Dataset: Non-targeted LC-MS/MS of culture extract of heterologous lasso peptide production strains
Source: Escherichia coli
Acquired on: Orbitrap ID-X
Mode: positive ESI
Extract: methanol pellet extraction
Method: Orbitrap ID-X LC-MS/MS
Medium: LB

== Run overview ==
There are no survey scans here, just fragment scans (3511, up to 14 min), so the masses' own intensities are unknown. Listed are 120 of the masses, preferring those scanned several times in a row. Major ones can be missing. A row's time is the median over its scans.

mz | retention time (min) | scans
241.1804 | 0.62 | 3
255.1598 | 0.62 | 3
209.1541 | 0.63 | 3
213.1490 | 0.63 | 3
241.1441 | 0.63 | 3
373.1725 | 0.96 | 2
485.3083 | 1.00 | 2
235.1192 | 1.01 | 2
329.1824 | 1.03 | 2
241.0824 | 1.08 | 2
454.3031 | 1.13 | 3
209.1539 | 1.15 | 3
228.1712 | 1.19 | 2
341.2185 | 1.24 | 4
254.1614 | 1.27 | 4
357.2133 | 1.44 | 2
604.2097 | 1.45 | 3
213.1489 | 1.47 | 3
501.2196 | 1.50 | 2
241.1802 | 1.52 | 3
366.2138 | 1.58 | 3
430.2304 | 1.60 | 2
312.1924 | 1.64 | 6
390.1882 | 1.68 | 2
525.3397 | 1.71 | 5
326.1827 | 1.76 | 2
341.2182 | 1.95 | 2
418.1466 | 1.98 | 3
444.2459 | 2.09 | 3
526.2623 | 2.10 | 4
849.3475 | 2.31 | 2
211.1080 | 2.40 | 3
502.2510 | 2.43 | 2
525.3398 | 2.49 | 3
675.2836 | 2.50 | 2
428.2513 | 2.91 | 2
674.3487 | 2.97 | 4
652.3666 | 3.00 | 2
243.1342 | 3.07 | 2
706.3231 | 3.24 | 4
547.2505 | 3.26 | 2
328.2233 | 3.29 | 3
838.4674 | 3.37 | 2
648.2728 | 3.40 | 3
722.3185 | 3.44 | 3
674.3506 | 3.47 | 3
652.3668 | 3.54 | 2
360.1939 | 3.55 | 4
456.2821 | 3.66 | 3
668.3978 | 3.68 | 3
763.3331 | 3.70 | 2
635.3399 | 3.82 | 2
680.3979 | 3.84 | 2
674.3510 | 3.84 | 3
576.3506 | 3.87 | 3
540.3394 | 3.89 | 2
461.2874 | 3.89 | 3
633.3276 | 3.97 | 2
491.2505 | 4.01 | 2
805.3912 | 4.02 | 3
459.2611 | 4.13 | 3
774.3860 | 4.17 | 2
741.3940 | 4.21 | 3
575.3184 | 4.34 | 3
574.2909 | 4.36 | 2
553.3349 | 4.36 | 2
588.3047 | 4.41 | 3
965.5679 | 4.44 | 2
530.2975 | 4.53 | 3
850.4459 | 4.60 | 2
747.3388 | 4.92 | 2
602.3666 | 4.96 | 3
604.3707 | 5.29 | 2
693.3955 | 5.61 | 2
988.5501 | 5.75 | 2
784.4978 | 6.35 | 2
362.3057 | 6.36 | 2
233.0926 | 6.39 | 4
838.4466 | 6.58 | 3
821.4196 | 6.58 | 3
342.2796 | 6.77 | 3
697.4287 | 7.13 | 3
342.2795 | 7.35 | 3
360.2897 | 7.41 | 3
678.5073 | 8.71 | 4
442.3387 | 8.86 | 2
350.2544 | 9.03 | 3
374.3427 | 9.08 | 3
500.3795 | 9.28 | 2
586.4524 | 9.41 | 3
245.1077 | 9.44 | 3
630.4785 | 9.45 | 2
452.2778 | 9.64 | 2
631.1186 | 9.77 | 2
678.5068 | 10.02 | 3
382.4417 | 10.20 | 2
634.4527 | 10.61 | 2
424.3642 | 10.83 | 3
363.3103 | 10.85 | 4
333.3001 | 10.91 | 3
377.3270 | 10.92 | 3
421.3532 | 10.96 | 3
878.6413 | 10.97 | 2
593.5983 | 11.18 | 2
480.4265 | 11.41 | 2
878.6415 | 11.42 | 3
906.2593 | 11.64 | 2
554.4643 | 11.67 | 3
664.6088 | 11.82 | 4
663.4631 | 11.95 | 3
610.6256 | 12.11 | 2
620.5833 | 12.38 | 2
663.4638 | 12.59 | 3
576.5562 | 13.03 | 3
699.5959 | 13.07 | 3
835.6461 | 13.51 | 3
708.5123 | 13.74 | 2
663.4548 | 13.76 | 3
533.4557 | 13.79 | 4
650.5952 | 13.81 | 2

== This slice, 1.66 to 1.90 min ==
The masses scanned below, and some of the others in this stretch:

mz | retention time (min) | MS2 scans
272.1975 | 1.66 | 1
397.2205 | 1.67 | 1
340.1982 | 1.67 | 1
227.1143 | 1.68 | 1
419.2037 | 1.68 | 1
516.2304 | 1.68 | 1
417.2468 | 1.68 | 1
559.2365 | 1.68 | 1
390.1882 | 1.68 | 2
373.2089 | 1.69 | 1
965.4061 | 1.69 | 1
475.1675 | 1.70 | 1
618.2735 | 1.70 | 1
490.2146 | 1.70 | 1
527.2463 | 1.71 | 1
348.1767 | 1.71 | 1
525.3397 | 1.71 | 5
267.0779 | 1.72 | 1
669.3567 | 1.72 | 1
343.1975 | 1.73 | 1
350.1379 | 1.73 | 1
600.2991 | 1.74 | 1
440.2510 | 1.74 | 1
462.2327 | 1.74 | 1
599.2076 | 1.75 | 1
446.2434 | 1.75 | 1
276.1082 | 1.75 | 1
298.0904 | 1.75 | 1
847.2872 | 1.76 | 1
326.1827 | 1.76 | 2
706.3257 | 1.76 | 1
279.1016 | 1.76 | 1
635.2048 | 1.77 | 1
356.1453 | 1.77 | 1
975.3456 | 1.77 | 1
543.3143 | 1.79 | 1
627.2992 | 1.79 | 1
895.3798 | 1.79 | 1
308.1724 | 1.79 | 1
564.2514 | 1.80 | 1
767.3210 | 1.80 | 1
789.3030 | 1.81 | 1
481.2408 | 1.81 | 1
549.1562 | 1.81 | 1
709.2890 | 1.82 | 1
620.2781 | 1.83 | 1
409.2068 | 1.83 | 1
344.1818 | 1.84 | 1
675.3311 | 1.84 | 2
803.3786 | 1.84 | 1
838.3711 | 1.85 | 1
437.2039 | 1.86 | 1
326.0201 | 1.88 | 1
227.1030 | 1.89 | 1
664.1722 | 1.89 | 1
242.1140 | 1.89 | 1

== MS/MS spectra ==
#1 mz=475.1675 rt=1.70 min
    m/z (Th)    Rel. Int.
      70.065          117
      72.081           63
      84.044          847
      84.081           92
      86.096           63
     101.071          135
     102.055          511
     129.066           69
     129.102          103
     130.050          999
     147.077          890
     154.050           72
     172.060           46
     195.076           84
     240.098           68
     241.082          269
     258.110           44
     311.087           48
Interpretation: Likely formula C18H26N4O11 ([M+H]+, ion C18H27N4O11+). Likely class: Carboxylic acids and derivatives.
Peak assignments: 311.087 = C13H15N2O7+ (C5H12N2O4 lost); 241.082 = C10H13N2O5+; 240.098 = C10H14N3O4+; 195.076 = C9H11N2O3+; 172.060 = C7H10NO4+; 154.050 = C7H8NO3+; 147.077 = C5H11N2O3+; 130.050 = C5H8NO3+; 129.102 = C6H13N2O+; 129.066 = C5H9N2O2+; 102.055 = C4H8NO2+; 101.071 = C4H9N2O+; 86.096 = C5H12N+; 84.081 = C5H10N+; 84.044 = C4H6NO+; 72.081 = C4H10N+; 70.065 = C4H8N+

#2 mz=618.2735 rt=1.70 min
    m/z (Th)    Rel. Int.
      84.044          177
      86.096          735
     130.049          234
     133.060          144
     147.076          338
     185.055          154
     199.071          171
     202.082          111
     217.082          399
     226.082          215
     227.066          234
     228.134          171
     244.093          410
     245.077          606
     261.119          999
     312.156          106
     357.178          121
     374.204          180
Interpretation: Likely formula C24H39N7O12 ([M+H]+, ion C24H40N7O12+). Likely class: Polypeptides.
Peak assignments: 374.204 = C15H28N5O6+; 261.119 = C9H17N4O5+; 245.077 = C9H13N2O6+; 244.093 = C9H14N3O5+; 228.134 = C10H18N3O3+; 227.066 = C9H11N2O5+; 226.082 = C9H12N3O4+; 217.082 = C8H13N2O5+; 202.082 = C7H12N3O4+; 199.071 = C8H11N2O4+; 185.055 = C7H9N2O4+; 147.076 = C5H11N2O3+; 133.060 = C4H9N2O3+; 130.049 = C5H8NO3+; 86.096 = C5H12N+; 84.044 = C4H6NO+

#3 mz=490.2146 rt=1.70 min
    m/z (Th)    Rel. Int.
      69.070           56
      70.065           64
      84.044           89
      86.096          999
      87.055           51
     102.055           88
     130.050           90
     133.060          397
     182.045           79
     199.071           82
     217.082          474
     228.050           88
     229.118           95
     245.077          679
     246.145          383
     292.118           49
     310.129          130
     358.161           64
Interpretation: Probably not a sample metabolite as such: magnesium adduct ion, MgC18H34N4O10+.

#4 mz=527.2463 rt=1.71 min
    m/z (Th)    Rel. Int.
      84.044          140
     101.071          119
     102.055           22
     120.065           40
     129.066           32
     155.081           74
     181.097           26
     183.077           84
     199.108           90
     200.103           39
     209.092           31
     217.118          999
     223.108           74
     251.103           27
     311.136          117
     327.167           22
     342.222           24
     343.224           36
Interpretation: Likely formula C22H34N6O9 ([M+H]+, ion C22H35N6O9+). Likely class: Polypeptides.
Chance of each structure for C22H34N6O9 [M+H]+: 0.18 CC(NC(=O)C1CCC(=O)N1)C(=O)NC(CCC(N)=O)C(=O)N1CCCC1C(=O)NC(C(=O)O)C(C)O (in silico); 0.82 something else
Peak assignments: 311.136 = C13H19N4O5+; 223.108 = C11H15N2O3+; 217.118 = C9H17N2O4+; 199.108 = C9H15N2O3+; 183.077 = C8H11N2O3+; 155.081 = C7H11N2O2+; 101.071 = C4H9N2O+; 84.044 = C4H6NO+

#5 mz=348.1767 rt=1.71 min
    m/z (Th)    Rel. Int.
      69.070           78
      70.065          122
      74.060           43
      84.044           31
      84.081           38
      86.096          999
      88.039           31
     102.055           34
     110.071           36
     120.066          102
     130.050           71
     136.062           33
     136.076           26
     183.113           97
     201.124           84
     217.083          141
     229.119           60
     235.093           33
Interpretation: Tentatively Ile-Asp-Thr, CCC(C)C(N)C(=O)NC(CC(=O)O)C(=O)NC(C(=O)O)C(C)O or a related isomer (C14H25N3O7, [M+H]+). Likely class: Polypeptides.
Chance of each structure for C14H25N3O7 [M+H]+: 0.35 Ile-Asp-Thr, CCC(C)C(N)C(=O)NC(CC(=O)O)C(=O)NC(C(=O)O)C(C)O; 0.05 Leu-Asp-Thr, CC(C)CC(N)C(=O)NC(CC(=O)O)C(=O)NC(C(=O)O)C(C)O; 0.60 something else
Peak assignments: 229.119 = C10H17N2O4+ (C4H9NO3 lost); 217.083 = C8H13N2O5+ (C6H13NO2 lost); 201.124 = C9H17N2O3+ (C5H9NO4 lost); 183.113 = C9H15N2O2+ (C5H11NO5 lost); 130.050 = C5H8NO3+; 120.066 = C4H10NO3+; 86.096 = C5H12N+; 74.060 = C3H8NO+; 70.065 = C4H8N+; 69.070 = C5H9+

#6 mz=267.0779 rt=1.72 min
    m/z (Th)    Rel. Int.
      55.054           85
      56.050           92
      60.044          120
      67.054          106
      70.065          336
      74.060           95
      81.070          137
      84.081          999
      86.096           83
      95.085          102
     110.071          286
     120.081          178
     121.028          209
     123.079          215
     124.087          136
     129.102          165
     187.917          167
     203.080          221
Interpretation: Tentatively Cyclo(L-Pro-OMet), C[S+]([O-])CCC1NC(=O)C2CCCN2C1=O or a related isomer (C10H16N2O3S, [M+Na]+). Likely class: Carboxylic acids and derivatives. This ion alone may not settle the call.
Peak assignments: 203.080 = C9H12N2NaO2+ (CH4OS lost); 129.102 = C6H13N2O+ (C4H3NaO2S lost); 121.028 = C7H5O2+; 120.081 = C8H10N+ (C2H6NNaO3S lost); 95.085 = C7H11+ (C3H5N2NaO3S lost); 86.096 = C5H12N+ (C5H4NNaO3S lost); 84.081 = C5H10N+ (C5H6NNaO3S lost); 81.070 = C6H9+ (C4H7N2NaO3S lost); 74.060 = C3H8NO+ (C7H8NNaO2S lost); 70.065 = C4H8N+ (C6H8NNaO3S lost); 67.054 = C5H7+; 60.044 = C2H6NO+; 56.050 = C3H6N+; 55.054 = C4H7+

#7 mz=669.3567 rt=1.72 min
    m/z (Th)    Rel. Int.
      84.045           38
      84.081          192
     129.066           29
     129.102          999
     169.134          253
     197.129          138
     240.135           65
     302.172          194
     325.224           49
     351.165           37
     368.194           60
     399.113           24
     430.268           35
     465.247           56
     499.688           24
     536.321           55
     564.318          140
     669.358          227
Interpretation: Likely formula C29H48N8O10 ([M+H]+, ion C29H49N8O10+). Likely class: Polypeptides.
Chance of each structure for C29H48N8O10 [M+H]+: 0.16 CC(C)C(NC(=O)C1CCCN1C(=O)C(CCCCN)NC(=O)C(CCC(N)=O)NC(=O)C1CCC(=O)N1)C(=O)NC(CO)C(=O)O (in silico); 0.84 something else
Peak assignments: 669.358 = precursor; 302.172 = C14H20N7O+; 197.129 = C10H17N2O2+; 169.134 = C9H17N2O+; 129.102 = C6H13N2O+; 84.081 = C5H10N+

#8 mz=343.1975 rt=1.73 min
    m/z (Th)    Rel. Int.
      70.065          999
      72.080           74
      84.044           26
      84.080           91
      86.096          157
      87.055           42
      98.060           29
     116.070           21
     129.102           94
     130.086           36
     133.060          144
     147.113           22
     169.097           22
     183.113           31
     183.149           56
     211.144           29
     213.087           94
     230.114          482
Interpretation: Likely formula C15H26N4O5 ([M+H]+, ion C15H27N4O5+).
Chance of each structure for C15H26N4O5 [M+H]+: 0.07 Leu-Pro-Asn, CC(C)CC(N)C(=O)N1CCCC1C(=O)NC(CC(N)=O)C(=O)O; 0.04 Ile-Pro-Asn, CCC(C)C(N)C(=O)N1CCCC1C(=O)NC(CC(N)=O)C(=O)O; 0.89 something else
Peak assignments: 230.114 = C9H16N3O4+ (C6H11NO lost); 213.087 = C9H13N2O4+ (C6H14N2O lost); 183.149 = C10H19N2O+ (C5H8N2O4 lost); 133.060 = C4H9N2O3+; 129.102 = C6H13N2O+; 87.055 = C3H7N2O+; 86.096 = C5H12N+; 84.080 = C5H10N+; 72.080 = C4H10N+; 70.065 = C4H8N+

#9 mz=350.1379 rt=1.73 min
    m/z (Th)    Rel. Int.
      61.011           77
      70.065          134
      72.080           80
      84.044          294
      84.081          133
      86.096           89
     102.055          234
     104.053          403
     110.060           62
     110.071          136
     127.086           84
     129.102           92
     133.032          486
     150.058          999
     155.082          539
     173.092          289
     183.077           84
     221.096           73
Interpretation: Tentatively Glu-Ala-Met, CSCCC(NC(=O)C(C)NC(=O)C(N)CCC(=O)O)C(=O)O or a related isomer (C13H23N3O6S, [M+H]+). Likely class: Polypeptides.
Peak assignments: 221.096 = C8H17N2O3S+ (C5H7NO3 lost); 183.077 = C8H11N2O3+ (C5H13NO3S lost); 173.092 = C7H13N2O3+ (C6H11NO3S lost); 155.082 = C7H11N2O2+ (C6H13NO4S lost); 150.058 = C5H12NO2S+; 133.032 = C5H9O2S+; 129.102 = C6H13N2O+; 127.086 = C6H11N2O+; 110.071 = C5H8N3+; 110.060 = C6H8NO+; 104.053 = C4H10NS+; 102.055 = C4H8NO2+; 86.096 = C5H12N+; 84.081 = C5H10N+; 84.044 = C4H6NO+; 72.080 = C4H10N+; 70.065 = C4H8N+; 61.011 = C2H5S+

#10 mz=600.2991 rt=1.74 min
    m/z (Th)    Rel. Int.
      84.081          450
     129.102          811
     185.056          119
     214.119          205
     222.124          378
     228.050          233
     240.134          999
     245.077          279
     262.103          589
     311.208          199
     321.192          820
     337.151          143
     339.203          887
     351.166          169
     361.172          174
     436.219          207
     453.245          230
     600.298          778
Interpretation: Likely formula C25H41N7O10 ([M+H]+, ion C25H42N7O10+). Likely class: Peptidomimetics.
Chance of each structure for C25H41N7O10 [M+H]+: 0.13 CC(C)C(NC(=O)C(CCCCN)NC(=O)C1CCC(=O)N1)C(=O)NC(CC(N)=O)C(=O)NC(CCC(=O)O)C(=O)O (in silico); 0.87 something else
Peak assignments: 600.298 = precursor; 361.172 = C14H25N4O7+; 337.151 = C15H21N4O5+; 321.192 = C16H25N4O3+; 311.208 = C15H27N4O3+; 262.103 = C9H16N3O6+; 240.134 = C11H18N3O3+; 228.050 = C9H10NO6+; 222.124 = C11H16N3O2+; 214.119 = C9H16N3O3+; 185.056 = C7H9N2O4+; 129.102 = C6H13N2O+; 84.081 = C5H10N+

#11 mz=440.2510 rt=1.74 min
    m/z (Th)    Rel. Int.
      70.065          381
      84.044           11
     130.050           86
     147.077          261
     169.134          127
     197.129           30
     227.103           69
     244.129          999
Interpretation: Likely formula C20H33N5O6 ([M+H]+, ion C20H34N5O6+). Likely class: Polypeptides.
Chance of each structure for C20H33N5O6 [M+H]+: 0.22 CC(C)C(NC(=O)C1CCCN1)C(=O)N1CCCC1C(=O)NC(CCC(N)=O)C(=O)O (in silico); 0.78 something else
Peak assignments: 244.129 = C10H18N3O4+ (C10H16N2O2 lost); 227.103 = C10H15N2O4+; 169.134 = C9H17N2O+; 147.077 = C5H11N2O3+; 130.050 = C5H8NO3+; 70.065 = C4H8N+

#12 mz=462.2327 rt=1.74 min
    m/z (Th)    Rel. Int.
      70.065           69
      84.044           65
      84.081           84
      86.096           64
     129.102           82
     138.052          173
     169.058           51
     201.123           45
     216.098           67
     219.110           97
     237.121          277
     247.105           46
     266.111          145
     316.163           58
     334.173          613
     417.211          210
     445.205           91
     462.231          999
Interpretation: Likely formula C20H33N5O6 ([M+Na]+, ion C20H33N5NaO6+). Likely class: Polypeptides.
Chance of each structure for C20H33N5O6 [M+Na]+: 0.13 CC(C)C(NC(=O)C1CCCN1)C(=O)N1CCCC1C(=O)NC(CCC(N)=O)C(=O)O (in silico); 0.87 something else
Peak assignments: 462.231 = precursor; 445.205 = C20H30N4NaO6+ (NH3 lost); 417.211 = C19H30N4NaO5+ (CH3NO lost); 316.163 = C15H23N3NaO3+ (C5H10N2O3 lost); 266.111 = C10H17N3NaO4+ (C10H16N2O2 lost); 247.105 = C11H16N2NaO3+; 237.121 = C10H18N2NaO3+; 219.110 = C10H16N2NaO2+; 216.098 = C8H14N3O4+; 201.123 = C9H17N2O3+; 169.058 = C5H10N2NaO3+; 138.052 = C5H9NNaO2+; 129.102 = C6H13N2O+; 86.096 = C5H12N+; 84.081 = C5H10N+; 84.044 = C4H6NO+; 70.065 = C4H8N+

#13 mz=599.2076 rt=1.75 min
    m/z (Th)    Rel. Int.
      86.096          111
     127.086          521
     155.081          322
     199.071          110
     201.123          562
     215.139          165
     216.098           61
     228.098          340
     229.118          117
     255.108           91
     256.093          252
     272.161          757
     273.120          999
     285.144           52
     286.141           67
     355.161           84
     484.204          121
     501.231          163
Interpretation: By mass alone: 155.081 C7H11N2O2+, 127.086 C6H11N2O+, 86.096 C5H12N+. No confident formula. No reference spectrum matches.

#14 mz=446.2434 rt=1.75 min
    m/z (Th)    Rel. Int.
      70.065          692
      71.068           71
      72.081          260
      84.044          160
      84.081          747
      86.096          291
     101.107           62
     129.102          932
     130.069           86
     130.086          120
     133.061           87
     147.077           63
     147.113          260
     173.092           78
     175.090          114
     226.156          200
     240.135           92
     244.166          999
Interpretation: Likely formula C19H35N5O5S ([M+H]+, ion C19H36N5O5S+).
Chance of each structure for C19H35N5O5S [M+H]+: 0.07 CSCCC(N)C(=O)NC(C)C(=O)N1CCCC1C(=O)NC(CCCCN)C(=O)O (in silico); 0.03 CSCCC(NC(=O)C(C)N)C(=O)N1CCCC1C(=O)NC(CCCCN)C(=O)O (in silico); 0.90 something else
Peak assignments: 244.166 = C11H22N3O3+; 226.156 = C11H20N3O2+; 175.090 = C7H15N2OS+; 173.092 = C7H13N2O3+; 147.113 = C6H15N2O2+; 147.077 = C5H11N2O3+; 133.061 = C4H9N2O3+; 130.086 = C6H12NO2+; 130.069 = C6H12NS+; 129.102 = C6H13N2O+; 101.107 = C5H13N2+; 86.096 = C5H12N+; 84.081 = C5H10N+; 84.044 = C4H6NO+; 72.081 = C4H10N+; 70.065 = C4H8N+

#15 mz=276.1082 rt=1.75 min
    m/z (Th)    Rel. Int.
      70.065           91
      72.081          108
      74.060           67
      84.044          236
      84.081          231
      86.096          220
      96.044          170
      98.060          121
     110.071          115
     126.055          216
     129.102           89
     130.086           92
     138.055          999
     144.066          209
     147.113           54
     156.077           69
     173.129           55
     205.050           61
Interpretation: Tentative composition C11H18NO7+.
Chance of each structure: 0.16 N-Acetylmuramic Acid, CC(=O)NC1C(O)OC(CO)C(O)C1OC(C)C(=O)O as [M+H-H2O]+; 0.07 CC(O)=NC1C2OCC(O2)C(O)C1OC(C)C(=O)O as [M+H]+; 0.77 something else
Peak assignments: 205.050 = C11H9O4+; 144.066 = C6H10NO3+ (C5H8O4 lost); 138.055 = C7H8NO2+ (C4H10O5 lost); 130.086 = C6H12NO2+ (C5H6O5 lost); 126.055 = C6H8NO2+ (C5H10O5 lost); 98.060 = C5H8NO+ (C6H10O6 lost); 96.044 = C5H6NO+ (C6H12O6 lost); 86.096 = C5H12N+ (C6H6O7 lost); 84.081 = C5H10N+ (C6H8O7 lost); 84.044 = C4H6NO+ (C7H12O6 lost); 74.060 = C3H8NO+; 72.081 = C4H10N+; 70.065 = C4H8N+

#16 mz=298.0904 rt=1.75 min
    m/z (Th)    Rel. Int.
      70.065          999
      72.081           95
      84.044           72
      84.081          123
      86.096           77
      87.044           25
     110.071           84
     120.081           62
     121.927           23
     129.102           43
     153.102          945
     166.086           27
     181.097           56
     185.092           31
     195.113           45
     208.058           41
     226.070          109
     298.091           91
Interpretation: Likely formula C11H17NO7 ([M+Na]+, ion C11H17NNaO7+). This scan alone may not settle the call.
Chance of each structure for C11H17NO7 [M+Na]+: 0.43 CC(O)=NC1C2OCC(O2)C(O)C1OC(C)C(=O)O; 0.04 CC(=O)NC1C2COC(O2)C(O)C1OC(C)C(=O)O; 0.53 something else
Peak assignments: 298.091 = precursor; 208.058 = C8H11NNaO4+ (C3H6O3 lost); 120.081 = C8H10N+ (C3H7NaO7 lost); 86.096 = C5H12N+; 84.081 = C5H10N+; 84.044 = C4H6NO+; 72.081 = C4H10N+; 70.065 = C4H8N+

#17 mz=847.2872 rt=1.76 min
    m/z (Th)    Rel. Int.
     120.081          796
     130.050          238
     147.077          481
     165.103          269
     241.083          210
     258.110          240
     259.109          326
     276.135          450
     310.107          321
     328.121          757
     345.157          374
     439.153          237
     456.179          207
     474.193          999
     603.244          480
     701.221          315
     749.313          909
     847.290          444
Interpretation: Likely formula C32H47N8O17P ([M+H]+, ion C32H48N8O17P+).
Chance of each structure for C32H47N8O17P [M+H]+: 0.14 NC(=O)CCC(NC(=O)C(CCC(=O)O)NC(=O)C(CCC(=O)O)NC(=O)C(COP(=O)(O)O)NC(=O)C(CCC(N)=O)NC(=O)C(N)Cc1ccccc1)C(=O)O (in silico); 0.86 something else
Peak assignments: 847.290 = precursor; 276.135 = C12H23NO4P+; 165.103 = C9H13N2O+; 147.077 = C5H11N2O3+; 130.050 = C5H8NO3+; 120.081 = C8H10N+

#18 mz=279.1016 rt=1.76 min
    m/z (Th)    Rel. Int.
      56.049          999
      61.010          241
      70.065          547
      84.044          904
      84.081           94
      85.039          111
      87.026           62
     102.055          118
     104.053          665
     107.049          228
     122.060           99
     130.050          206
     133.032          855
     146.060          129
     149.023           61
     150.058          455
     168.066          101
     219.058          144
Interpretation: [M+H]+ of C10H18N2O5S. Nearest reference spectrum gamma-Glutamylmethionine, CSCCC(N=C(O)CCC(N)C(=O)O)C(=O)O; the fit is partial, so an isomer is as likely. (Organic acids and derivatives > Carboxylic acids and derivatives).
Peak assignments: 168.066 = C8H10NO3+; 150.058 = C5H12NO2S+ (C5H7NO3 lost); 149.023 = C8H5O3+; 133.032 = C5H9O2S+ (C5H10N2O3 lost); 130.050 = C5H8NO3+ (C5H11NO2S lost); 122.060 = C7H8NO+; 104.053 = C4H10NS+ (C6H9NO5 lost); 102.055 = C4H8NO2+ (C6H11NO3S lost); 87.026 = C4H7S+ (C6H12N2O5 lost); 84.044 = C4H6NO+ (C6H13NO4S lost); 61.010 = C2H5S+; 56.049 = C3H6N+

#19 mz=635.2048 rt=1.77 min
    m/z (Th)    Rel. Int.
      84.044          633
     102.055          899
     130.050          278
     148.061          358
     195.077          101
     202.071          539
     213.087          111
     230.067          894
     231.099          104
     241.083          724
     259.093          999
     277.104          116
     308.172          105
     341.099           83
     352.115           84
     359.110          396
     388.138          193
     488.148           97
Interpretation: By mass alone: 130.050 C5H8NO3+, 102.055 C4H8NO2+, 84.044 C4H6NO+. Possible markers: 84.044 (glutamate or glutamine fragment). Ranked ion formulas (unconfirmed): C24H35N4O16+ 0.19. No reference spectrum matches.

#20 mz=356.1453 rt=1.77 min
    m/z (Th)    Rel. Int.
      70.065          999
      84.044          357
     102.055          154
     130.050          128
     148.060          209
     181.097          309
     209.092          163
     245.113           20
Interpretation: Likely formula C15H21N3O7 ([M+H]+, ion C15H22N3O7+). Likely class: Polypeptides.
Chance of each structure: 0.18 O=C(O)CCC(NC(=O)C1CCCN1C(=O)C1CCC(=O)N1)C(=O)O as [M+H]+ (in silico); 0.04 Glu-Pro-Glu, NC(CCC(=O)O)C(=O)N1CCCC1C(=O)NC(CCC(=O)O)C(=O)O as [M+H-H2O]+; 0.78 something else
Peak assignments: 209.092 = C10H13N2O3+ (C5H9NO4 lost); 181.097 = C9H13N2O2+ (C6H9NO5 lost); 148.060 = C5H10NO4+; 130.050 = C5H8NO3+; 102.055 = C4H8NO2+; 84.044 = C4H6NO+; 70.065 = C4H8N+

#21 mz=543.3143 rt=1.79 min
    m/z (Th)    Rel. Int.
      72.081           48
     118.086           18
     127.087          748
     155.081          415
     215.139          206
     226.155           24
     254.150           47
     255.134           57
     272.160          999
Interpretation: The ion is C24H43N6O8+. Likely class: Polypeptides.
Peak assignments: 272.160 = C12H22N3O4+; 255.134 = C12H19N2O4+; 254.150 = C12H20N3O3+; 215.139 = C10H19N2O3+; 155.081 = C7H11N2O2+; 127.087 = C6H11N2O+; 72.081 = C4H10N+

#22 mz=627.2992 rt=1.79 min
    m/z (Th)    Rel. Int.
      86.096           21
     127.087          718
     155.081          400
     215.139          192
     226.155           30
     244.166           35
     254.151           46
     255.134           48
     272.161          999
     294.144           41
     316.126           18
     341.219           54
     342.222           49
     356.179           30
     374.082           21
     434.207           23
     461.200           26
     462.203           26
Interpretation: By mass alone: 155.081 C7H11N2O2+, 127.087 C6H11N2O+. No confident formula. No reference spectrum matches.

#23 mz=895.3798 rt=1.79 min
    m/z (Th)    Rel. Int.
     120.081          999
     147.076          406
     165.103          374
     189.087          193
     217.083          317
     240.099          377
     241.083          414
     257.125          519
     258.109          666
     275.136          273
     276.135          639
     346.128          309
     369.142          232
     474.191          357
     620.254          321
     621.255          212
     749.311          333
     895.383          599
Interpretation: Tentative composition C37H55N10O16+.
Peak assignments: 895.383 = precursor; 346.128 = C18H20NO6+; 275.136 = C11H15N8O+; 189.087 = C7H13N2O4+; 165.103 = C9H13N2O+; 147.076 = C5H11N2O3+; 120.081 = C8H10N+

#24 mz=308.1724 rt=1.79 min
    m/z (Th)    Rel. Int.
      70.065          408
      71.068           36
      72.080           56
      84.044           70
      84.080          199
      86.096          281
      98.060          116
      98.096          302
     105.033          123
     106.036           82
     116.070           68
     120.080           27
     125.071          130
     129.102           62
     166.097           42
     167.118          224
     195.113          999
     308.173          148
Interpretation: Likely formula C14H21N5O3 ([M+H]+, ion C14H22N5O3+). This scan alone may not settle the call.
Peak assignments: 308.173 = precursor; 195.113 = C10H15N2O2+ (C4H7N3O lost); 167.118 = C9H15N2O+ (C5H7N3O2 lost); 166.097 = C8H12N3O+ (C6H10N2O2 lost); 129.102 = C6H13N2O+ (C8H9N3O2 lost); 125.071 = C6H9N2O+ (C8H13N3O2 lost); 116.070 = C5H10NO2+ (C9H12N4O lost); 105.033 = C7H5O+; 98.096 = C6H12N+; 98.060 = C5H8NO+; 86.096 = C5H12N+; 84.080 = C5H10N+; 84.044 = C4H6NO+; 72.080 = C4H10N+; 70.065 = C4H8N+

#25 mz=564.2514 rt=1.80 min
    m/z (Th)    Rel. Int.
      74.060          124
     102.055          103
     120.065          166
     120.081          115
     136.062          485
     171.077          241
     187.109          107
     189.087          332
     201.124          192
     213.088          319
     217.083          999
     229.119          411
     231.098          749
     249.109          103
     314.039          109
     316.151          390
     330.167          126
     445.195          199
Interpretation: Tentative composition C22H38N5O12+. This ion alone may not settle the call.
Peak assignments: 330.167 = C16H26O7+•; 316.151 = C13H22N3O6+; 314.039 = C11H10N2O9+•; 249.109 = C9H17N2O6+; 231.098 = C9H15N2O5+; 229.119 = C10H17N2O4+; 217.083 = C8H13N2O5+; 213.088 = C9H13N2O4+; 189.087 = C7H13N2O4+; 171.077 = C7H11N2O3+; 136.062 = C5H6N5+; 120.081 = C8H10N+; 120.065 = C4H10NO3+; 102.055 = C4H8NO2+; 74.060 = C3H8NO+

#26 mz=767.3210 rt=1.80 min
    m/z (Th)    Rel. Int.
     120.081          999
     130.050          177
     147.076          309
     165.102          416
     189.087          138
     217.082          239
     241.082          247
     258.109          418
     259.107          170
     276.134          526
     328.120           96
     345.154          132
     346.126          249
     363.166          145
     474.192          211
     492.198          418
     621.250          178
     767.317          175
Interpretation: Likely formula C32H46N8O14 ([M+H]+, ion C32H47N8O14+). Likely class: Polypeptides.
Chance of each structure for C32H46N8O14 [M+H]+: 0.48 NC(=O)CCC(NC(=O)C(CCC(=O)O)NC(=O)C(CCC(=O)O)NC(=O)C(CO)NC(=O)C(CCC(N)=O)NC(=O)C(N)Cc1ccccc1)C(=O)O; 0.52 something else
Peak assignments: 767.317 = precursor; 492.198 = C23H30N3O9+; 474.192 = C16H32N3O13+; 346.126 = C14H16N7O4+; 345.154 = C16H25O8+; 276.134 = C14H18N3O3+; 259.107 = C14H15N2O3+; 258.109 = C10H16N3O5+; 241.082 = C10H13N2O5+; 189.087 = C7H13N2O4+; 165.102 = C9H13N2O+; 147.076 = C5H11N2O3+; 130.050 = C5H8NO3+; 120.081 = C8H10N+

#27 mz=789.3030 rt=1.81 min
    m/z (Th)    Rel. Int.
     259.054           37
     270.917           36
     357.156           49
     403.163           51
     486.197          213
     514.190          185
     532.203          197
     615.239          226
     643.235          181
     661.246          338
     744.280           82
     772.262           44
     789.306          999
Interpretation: Comes out with scan 26, and together they fit one molecule, C32H46N8O14, as [M+H]+ there and [M+Na]+ here. That would make the ion C32H46N8NaO14+.
Peak assignments: 789.306 = precursor; 744.280 = C31H43N7NaO13+ (CH3NO lost)

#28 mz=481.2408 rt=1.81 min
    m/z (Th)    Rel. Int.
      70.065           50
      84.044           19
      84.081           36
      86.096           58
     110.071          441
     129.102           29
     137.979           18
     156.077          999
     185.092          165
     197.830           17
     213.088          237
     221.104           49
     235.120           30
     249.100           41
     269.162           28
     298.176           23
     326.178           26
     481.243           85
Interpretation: Tentative composition C21H33N6O7+.
Peak assignments: 481.243 = precursor; 221.104 = C10H13N4O2+; 185.092 = C8H13N2O3+; 156.077 = C6H10N3O2+; 110.071 = C5H8N3+; 86.096 = C5H12N+; 70.065 = C4H8N+

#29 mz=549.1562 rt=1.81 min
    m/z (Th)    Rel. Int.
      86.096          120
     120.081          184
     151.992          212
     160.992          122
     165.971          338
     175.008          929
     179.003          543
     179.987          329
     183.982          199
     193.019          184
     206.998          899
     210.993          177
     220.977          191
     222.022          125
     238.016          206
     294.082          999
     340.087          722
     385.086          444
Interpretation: By mass alone: 120.081 C8H10N+, 86.096 C5H12N+. Possible markers: 120.081 (phenylalanine immonium). No confident formula. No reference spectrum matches.

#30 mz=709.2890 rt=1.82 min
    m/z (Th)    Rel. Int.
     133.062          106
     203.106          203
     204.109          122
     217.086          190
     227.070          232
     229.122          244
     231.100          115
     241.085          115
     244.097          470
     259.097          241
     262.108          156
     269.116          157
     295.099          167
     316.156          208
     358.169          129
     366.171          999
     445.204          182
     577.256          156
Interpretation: No confident formula. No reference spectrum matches.

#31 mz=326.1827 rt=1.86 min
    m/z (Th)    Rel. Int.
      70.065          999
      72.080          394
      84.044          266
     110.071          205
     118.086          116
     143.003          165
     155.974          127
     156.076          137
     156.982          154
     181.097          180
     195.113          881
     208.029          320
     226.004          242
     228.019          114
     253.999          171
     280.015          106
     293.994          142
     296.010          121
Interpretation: Tentative composition C14H24N5O4+.
Peak assignments: 195.113 = C10H15N2O2+ (C4H9N3O2 lost); 181.097 = C9H13N2O2+ (C5H11N3O2 lost); 156.076 = C6H10N3O2+ (C8H14N2O2 lost); 118.086 = C5H12NO2+; 110.071 = C5H8N3+; 84.044 = C4H6NO+; 72.080 = C4H10N+; 70.065 = C4H8N+

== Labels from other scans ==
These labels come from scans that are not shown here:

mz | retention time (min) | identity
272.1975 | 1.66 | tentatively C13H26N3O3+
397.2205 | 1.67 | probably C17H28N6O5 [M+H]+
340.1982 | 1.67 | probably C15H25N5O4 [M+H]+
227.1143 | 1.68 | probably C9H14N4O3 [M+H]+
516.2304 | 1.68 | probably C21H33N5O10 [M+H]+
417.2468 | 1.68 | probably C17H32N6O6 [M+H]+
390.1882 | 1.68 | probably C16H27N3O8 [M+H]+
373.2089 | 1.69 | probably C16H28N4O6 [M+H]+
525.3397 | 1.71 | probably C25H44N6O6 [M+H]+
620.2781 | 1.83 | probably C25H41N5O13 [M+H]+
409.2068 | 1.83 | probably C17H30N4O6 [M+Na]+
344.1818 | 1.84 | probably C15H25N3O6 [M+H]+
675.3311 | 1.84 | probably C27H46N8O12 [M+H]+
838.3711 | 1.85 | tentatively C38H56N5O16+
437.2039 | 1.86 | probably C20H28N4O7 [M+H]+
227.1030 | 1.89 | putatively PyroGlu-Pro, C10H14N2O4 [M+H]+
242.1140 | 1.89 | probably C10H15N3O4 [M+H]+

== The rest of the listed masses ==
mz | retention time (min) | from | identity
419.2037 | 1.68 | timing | probably [M+Na]+ of the molecule that gives 397.2205 (C17H28N6O5)
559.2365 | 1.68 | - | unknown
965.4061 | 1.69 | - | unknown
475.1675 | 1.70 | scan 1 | probably C18H26N4O11 [M+H]+
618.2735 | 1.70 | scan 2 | probably C24H39N7O12 [M+H]+
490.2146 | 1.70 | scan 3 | probably a magnesium adduct ion
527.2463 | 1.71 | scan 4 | probably C22H34N6O9 [M+H]+
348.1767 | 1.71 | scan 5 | tentatively Ile-Asp-Thr or an isomer, C14H25N3O7 [M+H]+
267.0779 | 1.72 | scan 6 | tentatively Cyclo(L-Pro-OMet) or an isomer, C10H16N2O3S [M+Na]+
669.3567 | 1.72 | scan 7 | probably C29H48N8O10 [M+H]+
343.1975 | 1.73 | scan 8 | probably C15H26N4O5 [M+H]+
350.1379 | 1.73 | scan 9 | tentatively Glu-Ala-Met or an isomer, C13H23N3O6S [M+H]+
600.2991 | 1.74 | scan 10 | probably C25H41N7O10 [M+H]+
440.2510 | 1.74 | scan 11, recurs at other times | probably C20H33N5O6 [M+H]+ (perhaps background, or a peak's tail)
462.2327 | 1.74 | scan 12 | probably C20H33N5O6 [M+Na]+
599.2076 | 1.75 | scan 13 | unknown
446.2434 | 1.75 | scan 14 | probably C19H35N5O5S [M+H]+
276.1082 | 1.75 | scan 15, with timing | probably [M+H]+ of the molecule that gives 298.0904 (C11H17NO7)
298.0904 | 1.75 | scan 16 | probably C11H17NO7 [M+Na]+
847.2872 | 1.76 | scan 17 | probably C32H47N8O17P [M+H]+
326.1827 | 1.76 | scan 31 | tentatively C14H24N5O4+
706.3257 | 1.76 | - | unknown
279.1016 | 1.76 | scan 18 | tentatively gamma-Glutamylmethionine or an isomer, C10H18N2O5S [M+H]+
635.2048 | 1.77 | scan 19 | unknown
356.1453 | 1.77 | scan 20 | probably C15H21N3O7 [M+H]+
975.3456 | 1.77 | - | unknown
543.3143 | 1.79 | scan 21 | C24H43N6O8+
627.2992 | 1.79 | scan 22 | unknown
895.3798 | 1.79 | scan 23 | tentatively C37H55N10O16+
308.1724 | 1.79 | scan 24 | probably C14H21N5O3 [M+H]+
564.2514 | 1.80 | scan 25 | tentatively C22H38N5O12+
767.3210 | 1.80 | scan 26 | probably C32H46N8O14 [M+H]+
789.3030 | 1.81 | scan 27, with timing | probably [M+Na]+ of the molecule that gives 767.3210 (C32H46N8O14)
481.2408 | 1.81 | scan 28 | tentatively C21H33N6O7+
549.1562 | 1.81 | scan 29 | unknown
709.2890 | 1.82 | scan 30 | unknown
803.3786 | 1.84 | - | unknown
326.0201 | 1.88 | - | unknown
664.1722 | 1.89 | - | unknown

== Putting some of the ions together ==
- At 1.67 min, 2 masses probably come from one molecule, C17H28N6O5: 397.2205 [M+H]+ and 419.2037 [M+Na]+.
- At 1.75 min, 2 masses probably come from one molecule, C11H17NO7: 298.0904 [M+Na]+ and 276.1082 [M+H]+.
- At 1.80 min, 2 masses probably come from one molecule, C32H46N8O14: 767.3210 [M+H]+ and 789.3030 [M+Na]+.